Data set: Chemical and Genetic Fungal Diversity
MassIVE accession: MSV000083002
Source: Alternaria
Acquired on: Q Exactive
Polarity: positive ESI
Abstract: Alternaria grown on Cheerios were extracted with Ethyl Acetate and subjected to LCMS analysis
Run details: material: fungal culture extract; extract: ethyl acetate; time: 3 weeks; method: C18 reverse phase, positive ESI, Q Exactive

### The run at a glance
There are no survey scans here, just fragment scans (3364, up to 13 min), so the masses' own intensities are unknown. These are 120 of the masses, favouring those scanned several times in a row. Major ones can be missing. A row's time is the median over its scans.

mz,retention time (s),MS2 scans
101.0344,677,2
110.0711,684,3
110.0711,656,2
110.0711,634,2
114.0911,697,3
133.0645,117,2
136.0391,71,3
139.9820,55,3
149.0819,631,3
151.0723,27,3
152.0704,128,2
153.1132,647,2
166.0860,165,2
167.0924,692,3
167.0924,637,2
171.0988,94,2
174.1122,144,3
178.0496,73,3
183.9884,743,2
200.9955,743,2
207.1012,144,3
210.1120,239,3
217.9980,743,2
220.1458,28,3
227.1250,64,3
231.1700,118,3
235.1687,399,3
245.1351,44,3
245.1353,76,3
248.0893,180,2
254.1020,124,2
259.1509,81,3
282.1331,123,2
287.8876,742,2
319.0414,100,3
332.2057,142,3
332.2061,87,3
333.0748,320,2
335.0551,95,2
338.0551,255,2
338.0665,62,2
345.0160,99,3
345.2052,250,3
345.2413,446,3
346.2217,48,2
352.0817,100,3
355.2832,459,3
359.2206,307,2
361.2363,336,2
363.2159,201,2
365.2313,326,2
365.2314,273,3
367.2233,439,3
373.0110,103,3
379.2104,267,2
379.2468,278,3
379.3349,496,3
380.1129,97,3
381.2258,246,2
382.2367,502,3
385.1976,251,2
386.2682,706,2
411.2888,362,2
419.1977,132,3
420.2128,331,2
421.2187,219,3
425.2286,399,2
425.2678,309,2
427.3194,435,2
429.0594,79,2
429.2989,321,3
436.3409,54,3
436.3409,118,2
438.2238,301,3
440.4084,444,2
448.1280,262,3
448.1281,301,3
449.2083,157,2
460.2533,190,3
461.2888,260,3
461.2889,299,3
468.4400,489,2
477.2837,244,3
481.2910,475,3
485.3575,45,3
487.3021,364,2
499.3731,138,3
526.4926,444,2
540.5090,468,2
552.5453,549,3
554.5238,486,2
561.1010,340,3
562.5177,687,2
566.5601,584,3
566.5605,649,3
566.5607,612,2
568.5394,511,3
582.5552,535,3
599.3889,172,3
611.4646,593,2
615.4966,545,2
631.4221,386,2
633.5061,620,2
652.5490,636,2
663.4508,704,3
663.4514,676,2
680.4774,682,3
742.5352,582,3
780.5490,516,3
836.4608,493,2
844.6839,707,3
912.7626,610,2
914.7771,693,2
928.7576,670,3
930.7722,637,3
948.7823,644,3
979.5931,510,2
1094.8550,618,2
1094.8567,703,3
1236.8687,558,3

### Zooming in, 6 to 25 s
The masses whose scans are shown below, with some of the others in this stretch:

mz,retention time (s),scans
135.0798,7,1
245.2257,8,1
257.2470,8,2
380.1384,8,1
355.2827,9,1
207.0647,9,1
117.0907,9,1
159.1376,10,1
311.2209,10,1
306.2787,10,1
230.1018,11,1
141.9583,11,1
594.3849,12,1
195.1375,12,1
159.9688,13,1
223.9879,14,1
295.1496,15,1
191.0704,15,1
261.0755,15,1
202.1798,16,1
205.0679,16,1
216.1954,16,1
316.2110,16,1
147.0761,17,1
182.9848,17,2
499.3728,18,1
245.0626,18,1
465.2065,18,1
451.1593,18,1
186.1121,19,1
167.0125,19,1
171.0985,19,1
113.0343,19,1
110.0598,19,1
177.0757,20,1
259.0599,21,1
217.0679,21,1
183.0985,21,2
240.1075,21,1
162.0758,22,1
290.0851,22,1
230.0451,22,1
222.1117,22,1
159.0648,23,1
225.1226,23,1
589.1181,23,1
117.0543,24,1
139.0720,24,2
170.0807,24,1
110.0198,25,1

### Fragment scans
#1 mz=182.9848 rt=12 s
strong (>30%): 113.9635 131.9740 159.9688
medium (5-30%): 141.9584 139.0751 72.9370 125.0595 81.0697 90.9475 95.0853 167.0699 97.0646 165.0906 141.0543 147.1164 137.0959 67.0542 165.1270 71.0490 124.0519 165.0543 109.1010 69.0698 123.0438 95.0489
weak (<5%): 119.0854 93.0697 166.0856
Reads as iron adduct ion (FeC5H7N2O2+). This scan alone may not settle the call.

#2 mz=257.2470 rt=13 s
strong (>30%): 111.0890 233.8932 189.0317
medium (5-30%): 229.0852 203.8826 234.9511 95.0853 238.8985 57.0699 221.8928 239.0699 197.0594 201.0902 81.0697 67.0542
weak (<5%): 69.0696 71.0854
Best ion formula, uncertain: C16H33O2+. Some main peaks are unassigned, so the spectrum may be mixed.

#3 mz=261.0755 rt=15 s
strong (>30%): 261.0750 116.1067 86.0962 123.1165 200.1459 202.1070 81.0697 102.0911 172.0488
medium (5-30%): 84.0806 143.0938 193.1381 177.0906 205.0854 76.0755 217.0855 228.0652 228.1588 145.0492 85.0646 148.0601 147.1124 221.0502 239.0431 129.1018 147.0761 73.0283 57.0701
Neutral losses: CO2 to 217.0855. Fragments with one fitting formula: 147.0761 C5H11N2O3+, 129.1018 C6H13N2O+, 116.1067 C6H14NO+, 102.0911 C5H12NO+, 86.0962 C5H12N+, 84.0806 C5H10N+, 81.0697 C6H9+, 76.0755 C3H10NO+, 73.0283 C3H5O2+, 57.0701 C4H9+.

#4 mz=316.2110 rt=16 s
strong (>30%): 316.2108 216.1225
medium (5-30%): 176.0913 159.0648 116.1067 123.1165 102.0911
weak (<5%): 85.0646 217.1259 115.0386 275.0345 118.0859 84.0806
[M+H]+ of C16H29NO5; best candidate, uncertain: COC(=O)CCC(=O)OCCN1C(C)(C)CC(O)CC1(C)C.
Candidates for C16H29NO5 [M+H]+, with the chance of each: COC(=O)CCC(=O)OCCN1C(C)(C)CC(O)CC1(C)C (64%); C=C(CC(=O)OC)OOCCN1C(C)(C)CC(O)CC1(C)C (6%); COC(=O)CCC(=O)OCCN1C(C)(C)CCC(O)C1(C)C (3%); other (27%)
Peaks: m/z 84.0806 C5H10N+; m/z 85.0646 C5H9O+; m/z 102.0911 C5H12NO+; m/z 115.0386 C5H7O3+; m/z 116.1067 C6H14NO+; m/z 118.0859 C5H12NO2+; m/z 123.1165 C9H15+; m/z 159.0648 C7H11O4+; m/z 176.0913 C7H14NO4+; m/z 216.1225 C10H18NO4+; m/z 316.2108 C16H30NO5+ (precursor)

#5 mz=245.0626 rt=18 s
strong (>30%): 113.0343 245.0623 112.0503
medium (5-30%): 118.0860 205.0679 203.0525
Composition C8H14NaO7+; not identified further. Another ion of the same compound would help confirm this. Some main peaks are unassigned, so the spectrum may be mixed.

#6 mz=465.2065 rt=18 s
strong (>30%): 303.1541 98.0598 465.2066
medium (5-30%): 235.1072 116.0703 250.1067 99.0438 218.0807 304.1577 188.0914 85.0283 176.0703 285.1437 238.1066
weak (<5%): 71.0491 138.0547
[M+H]+ of C19H32N2O11; a weak lead is COC1=C(NC(CCC(N)=O)COC2OC(CO)C(O)C(O)C2O)CC(O)(CO)CC1=O or something close to it.
Candidates for C19H32N2O11 [M+H]+, with the chance of each: COC1=C(NC(CCC(N)=O)COC2OC(CO)C(O)C(O)C2O)CC(O)(CO)CC1=O (26%); COC1=C(NC(CCC(N)=O)COC2C(CO)OC(O)C(O)C2O)CC(O)(CO)CC1=O (13%); other (61%)
Peaks: m/z 71.0491 C4H7O+; m/z 85.0283 C4H5O2+; m/z 98.0598 C5H8NO+; m/z 99.0438 C5H7O2+; m/z 116.0703 C5H10NO2+; m/z 138.0547 C7H8NO2+; m/z 176.0703 C10H10NO2+; m/z 188.0914 C8H14NO4+; m/z 218.0807 C12H12NO3+; m/z 235.1072 C12H15N2O3+; m/z 238.1066 C12H16NO4+; m/z 250.1067 C13H16NO4+; m/z 285.1437 C13H21N2O5+; m/z 303.1541 C13H23N2O6+; m/z 465.2066 C19H33N2O11+ (precursor)

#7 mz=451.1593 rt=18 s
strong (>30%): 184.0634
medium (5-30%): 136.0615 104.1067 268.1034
Fragments with one fitting formula: 136.0615 C5H6N5+, 104.1067 C5H14NO+.

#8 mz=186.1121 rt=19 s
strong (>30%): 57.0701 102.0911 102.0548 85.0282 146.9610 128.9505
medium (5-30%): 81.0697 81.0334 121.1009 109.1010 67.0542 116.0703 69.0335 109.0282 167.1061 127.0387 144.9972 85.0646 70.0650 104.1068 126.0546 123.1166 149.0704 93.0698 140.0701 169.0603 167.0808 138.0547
C9H16NO3+; most likely C9H15NO3 as [M+H]+. No structure assigned.
Candidates for C9H15NO3 [M+H]+, with the chance of each: CC(=O)CC(=O)NC(=O)CC(C)C (in silico) (7%); 2-methyl-N-(3-oxobutanoyl)butanamide, CCC(C)C(=O)NC(=O)CC(C)=O (6%); N-(3-oxobutanoyl)pentanamide, CCCCC(=O)NC(=O)CC(C)=O (4%); other (83%)
Peaks: m/z 57.0701 C4H9+; m/z 67.0542 C5H7+; m/z 69.0335 C4H5O+; m/z 70.0650 C4H8N+; m/z 81.0334 C5H5O+; m/z 81.0697 C6H9+; m/z 85.0282 C4H5O2+; m/z 85.0646 C5H9O+; m/z 93.0698 C7H9+ loss of C2H7NO3; m/z 102.0548 C4H8NO2+ loss of C5H8O; m/z 102.0911 C5H12NO+ loss of C4H4O2; m/z 104.1068 C5H14NO+ loss of C4H2O2; m/z 109.0282 C6H5O2+; m/z 109.1010 C8H13+ loss of CH3NO3; m/z 116.0703 C5H10NO2+ loss of C4H6O; m/z 126.0546 C6H8NO2+ loss of C3H8O; m/z 127.0387 C6H7O3+ loss of C3H9N; m/z 138.0547 C7H8NO2+; m/z 140.0701 C7H10NO2+ loss of C2H6O

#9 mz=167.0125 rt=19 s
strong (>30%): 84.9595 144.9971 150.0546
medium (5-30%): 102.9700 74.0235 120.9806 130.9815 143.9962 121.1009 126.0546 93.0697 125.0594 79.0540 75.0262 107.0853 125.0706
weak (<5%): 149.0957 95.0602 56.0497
Reads as inorganic or metal-containing ion. This scan alone may not settle the call.

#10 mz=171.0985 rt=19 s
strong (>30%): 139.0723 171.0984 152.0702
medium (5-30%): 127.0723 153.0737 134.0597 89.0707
[M+H]+ of C5H10N6O, probably 2-N-(methoxymethyl)-1,3,5-triazine-2,4,6-triamine, COCNc1nc(N)nc(N)n1. Class: Triazines.
Candidates for C5H10N6O [M+H]+, with the chance of each: 2-N-(methoxymethyl)-1,3,5-triazine-2,4,6-triamine, COCNc1nc(N)nc(N)n1 (73%); other (27%)
Peaks: m/z 89.0707 C3H9N2O+ loss of C2H2N4; m/z 171.0984 C5H11N6O+ (precursor)

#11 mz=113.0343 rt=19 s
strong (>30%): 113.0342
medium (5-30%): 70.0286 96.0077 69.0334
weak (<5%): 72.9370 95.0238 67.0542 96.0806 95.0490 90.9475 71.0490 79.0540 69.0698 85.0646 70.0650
[M+H]+ of C4H4N2O2, probably Uracil, O=c1cc[nH]c(=O)[nH]1. Class: Diazines.
Candidates for C4H4N2O2 [M+H]+, with the chance of each: Uracil, O=c1cc[nH]c(=O)[nH]1 (78%); other (22%)
Peaks: m/z 70.0286 C3H4NO+ loss of HNCO; m/z 95.0238 C4H3N2O+ loss of H2O; m/z 96.0077 C4H2NO2+ loss of NH3; m/z 113.0342 C4H5N2O2+ (precursor)

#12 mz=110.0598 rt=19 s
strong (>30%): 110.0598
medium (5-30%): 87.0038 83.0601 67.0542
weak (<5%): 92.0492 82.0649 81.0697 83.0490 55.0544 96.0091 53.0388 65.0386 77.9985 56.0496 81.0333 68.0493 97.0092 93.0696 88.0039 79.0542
Composition C6H8NO+; not identified further.

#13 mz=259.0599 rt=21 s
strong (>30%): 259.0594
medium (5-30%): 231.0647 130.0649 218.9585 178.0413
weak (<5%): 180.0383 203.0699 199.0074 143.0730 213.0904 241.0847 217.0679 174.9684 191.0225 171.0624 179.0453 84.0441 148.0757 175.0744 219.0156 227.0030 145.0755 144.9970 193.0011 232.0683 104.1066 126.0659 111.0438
Composition C14H11O5+; not identified further. This scan alone may not settle the call.

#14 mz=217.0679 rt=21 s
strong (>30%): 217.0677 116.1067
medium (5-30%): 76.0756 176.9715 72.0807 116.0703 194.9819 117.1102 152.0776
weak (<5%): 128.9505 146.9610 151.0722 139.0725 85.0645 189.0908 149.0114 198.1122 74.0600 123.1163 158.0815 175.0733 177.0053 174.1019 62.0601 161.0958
Best ion formula, uncertain: C7H14NaO6+. This scan alone may not settle the call.

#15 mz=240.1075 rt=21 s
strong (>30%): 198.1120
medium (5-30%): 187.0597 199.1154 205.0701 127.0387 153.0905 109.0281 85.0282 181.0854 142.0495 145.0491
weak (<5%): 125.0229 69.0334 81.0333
C8H18NO7+; most likely C8H14O7 as [M+NH4]+. No structure assigned. Some main peaks are unassigned, so the spectrum may be mixed.

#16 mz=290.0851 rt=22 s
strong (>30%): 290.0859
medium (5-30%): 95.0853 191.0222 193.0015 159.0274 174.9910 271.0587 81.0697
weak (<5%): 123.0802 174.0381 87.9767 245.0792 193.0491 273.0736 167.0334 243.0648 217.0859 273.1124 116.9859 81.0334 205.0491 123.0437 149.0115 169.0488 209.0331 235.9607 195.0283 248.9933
Reads as metal adduct ion.

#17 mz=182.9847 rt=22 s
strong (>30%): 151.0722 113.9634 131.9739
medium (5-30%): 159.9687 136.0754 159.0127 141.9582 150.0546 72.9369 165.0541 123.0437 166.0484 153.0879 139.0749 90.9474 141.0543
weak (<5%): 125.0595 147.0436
Reads as iron adduct ion (FeC5H7N2O2+).

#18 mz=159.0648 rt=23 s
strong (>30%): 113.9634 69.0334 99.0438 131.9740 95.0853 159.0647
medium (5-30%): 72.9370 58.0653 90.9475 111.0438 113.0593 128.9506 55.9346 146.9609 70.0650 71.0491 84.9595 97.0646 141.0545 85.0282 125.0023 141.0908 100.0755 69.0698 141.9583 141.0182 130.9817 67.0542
Neutral losses: H2O to 141.0545, CH2O2 to 113.0593, C2H4O2 to 99.0438. Fragments with one fitting formula: 141.0545 C7H9O3+, 113.0593 C6H9O2+, 111.0438 C6H7O2+, 99.0438 C5H7O2+, 97.0646 C6H9O+, 85.0282 C4H5O2+, 71.0491 C4H7O+, 69.0698 C5H9+, 69.0334 C4H5O+, 67.0542 C5H7+.

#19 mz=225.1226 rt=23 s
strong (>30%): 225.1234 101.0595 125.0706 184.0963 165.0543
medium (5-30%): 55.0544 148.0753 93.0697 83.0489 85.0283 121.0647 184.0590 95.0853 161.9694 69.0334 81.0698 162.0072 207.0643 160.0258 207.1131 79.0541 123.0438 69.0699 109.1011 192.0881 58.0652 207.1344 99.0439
Best ion formula, uncertain: C11H17N2O3+.
Peaks: m/z 55.0544 C4H7+; m/z 58.0652 C3H8N+; m/z 69.0334 C4H5O+; m/z 69.0699 C5H9+; m/z 79.0541 C6H7+; m/z 81.0698 C6H9+; m/z 83.0489 C5H7O+; m/z 85.0283 C4H5O2+; m/z 93.0697 C7H9+; m/z 95.0853 C7H11+; m/z 99.0439 C5H7O2+; m/z 101.0595 C5H9O2+; m/z 109.1011 C8H13+; m/z 121.0647 C8H9O+; m/z 123.0438 C7H7O2+; m/z 125.0706 C6H9N2O+; m/z 148.0753 C9H10NO+ loss of C2H7NO2; m/z 165.0543 C9H9O3+ loss of C2H8N2; m/z 184.0963 C9H14NO3+ loss of C2H3N; m/z 192.0881 C10H12N2O2+•; m/z 207.1131 C11H15N2O2+ loss of H2O; m/z 225.1234 C11H17N2O3+ (precursor)

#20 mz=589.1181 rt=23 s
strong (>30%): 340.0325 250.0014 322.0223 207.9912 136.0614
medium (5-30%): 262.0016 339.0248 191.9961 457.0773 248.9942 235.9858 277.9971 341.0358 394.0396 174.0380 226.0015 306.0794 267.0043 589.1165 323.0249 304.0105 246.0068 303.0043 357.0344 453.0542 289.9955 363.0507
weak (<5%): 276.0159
Neutral losses: C5H8O4 to 457.0773. Fragments with one fitting formula: 136.0614 C5H6N5+.

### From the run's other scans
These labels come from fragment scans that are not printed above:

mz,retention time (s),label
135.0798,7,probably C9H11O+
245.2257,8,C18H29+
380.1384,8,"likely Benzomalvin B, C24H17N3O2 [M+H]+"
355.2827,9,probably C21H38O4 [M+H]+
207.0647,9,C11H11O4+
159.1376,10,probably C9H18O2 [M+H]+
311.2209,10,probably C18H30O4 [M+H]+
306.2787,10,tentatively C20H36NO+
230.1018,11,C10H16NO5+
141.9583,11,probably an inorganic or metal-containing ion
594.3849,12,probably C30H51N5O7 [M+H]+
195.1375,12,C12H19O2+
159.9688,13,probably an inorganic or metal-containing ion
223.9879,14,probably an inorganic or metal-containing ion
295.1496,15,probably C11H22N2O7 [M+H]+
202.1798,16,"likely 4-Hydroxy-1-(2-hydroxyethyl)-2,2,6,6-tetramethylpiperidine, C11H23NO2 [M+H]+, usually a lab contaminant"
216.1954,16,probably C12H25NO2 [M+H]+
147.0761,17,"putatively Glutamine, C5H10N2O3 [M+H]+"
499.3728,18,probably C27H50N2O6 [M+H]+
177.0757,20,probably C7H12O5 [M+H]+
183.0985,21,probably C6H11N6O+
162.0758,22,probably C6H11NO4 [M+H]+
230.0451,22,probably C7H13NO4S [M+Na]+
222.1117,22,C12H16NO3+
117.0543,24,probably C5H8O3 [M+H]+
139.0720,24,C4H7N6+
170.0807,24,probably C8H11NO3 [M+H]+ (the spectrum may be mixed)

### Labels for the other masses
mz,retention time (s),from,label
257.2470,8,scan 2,tentatively C16H33O2+ (the spectrum may be mixed)
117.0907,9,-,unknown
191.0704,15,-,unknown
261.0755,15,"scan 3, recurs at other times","unknown (perhaps background, or a peak's tail)"
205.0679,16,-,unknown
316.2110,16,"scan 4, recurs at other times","tentatively COC(=O)CCC(=O)OCCN1C(C)(C)CC(O)CC1(C)C, C16H29NO5 [M+H]+, usually a lab contaminant (perhaps background, or a peak's tail)"
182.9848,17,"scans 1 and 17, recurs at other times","probably an iron adduct ion (perhaps background, or a peak's tail)"
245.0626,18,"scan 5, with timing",probably [M+Na]+ of the molecule that gives 240.1075 (C8H14O7)
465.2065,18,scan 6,"tentatively COC1=C(NC(CCC(N)=O)COC2OC(CO)C(O)C(O)C2O)CC(O)(CO)CC1=O or an isomer, C19H32N2O11 [M+H]+"
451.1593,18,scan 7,unknown
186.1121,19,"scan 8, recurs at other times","probably C9H15NO3 [M+H]+ (perhaps background, or a peak's tail)"
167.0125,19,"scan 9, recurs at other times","probably an inorganic or metal-containing ion (perhaps background, or a peak's tail)"
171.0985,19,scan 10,"likely 2-N-(methoxymethyl)-1,3,5-triazine-2,4,6-triamine, C5H10N6O [M+H]+"
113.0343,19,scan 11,"likely Uracil, C4H4N2O2 [M+H]+"
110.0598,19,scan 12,probably C6H8NO+
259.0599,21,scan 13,probably C14H11O5+
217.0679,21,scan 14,tentatively C7H14NaO6+
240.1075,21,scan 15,probably C8H14O7 [M+NH4]+ (the spectrum may be mixed)
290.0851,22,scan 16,probably a metal adduct ion
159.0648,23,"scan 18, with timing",probably [M+H-H2O]+ of the molecule that gives 177.0757 (C7H12O5)
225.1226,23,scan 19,tentatively C11H17N2O3+
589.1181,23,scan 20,unknown
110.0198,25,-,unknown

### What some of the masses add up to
- At 20 s, 2 masses probably come from one molecule, C7H12O5: 177.0757 [M+H]+ and 159.0648 [M+H-H2O]+.
- At 21 s, 2 masses probably come from one molecule, C8H14O7: 240.1075 [M+NH4]+ and 245.0626 [M+Na]+.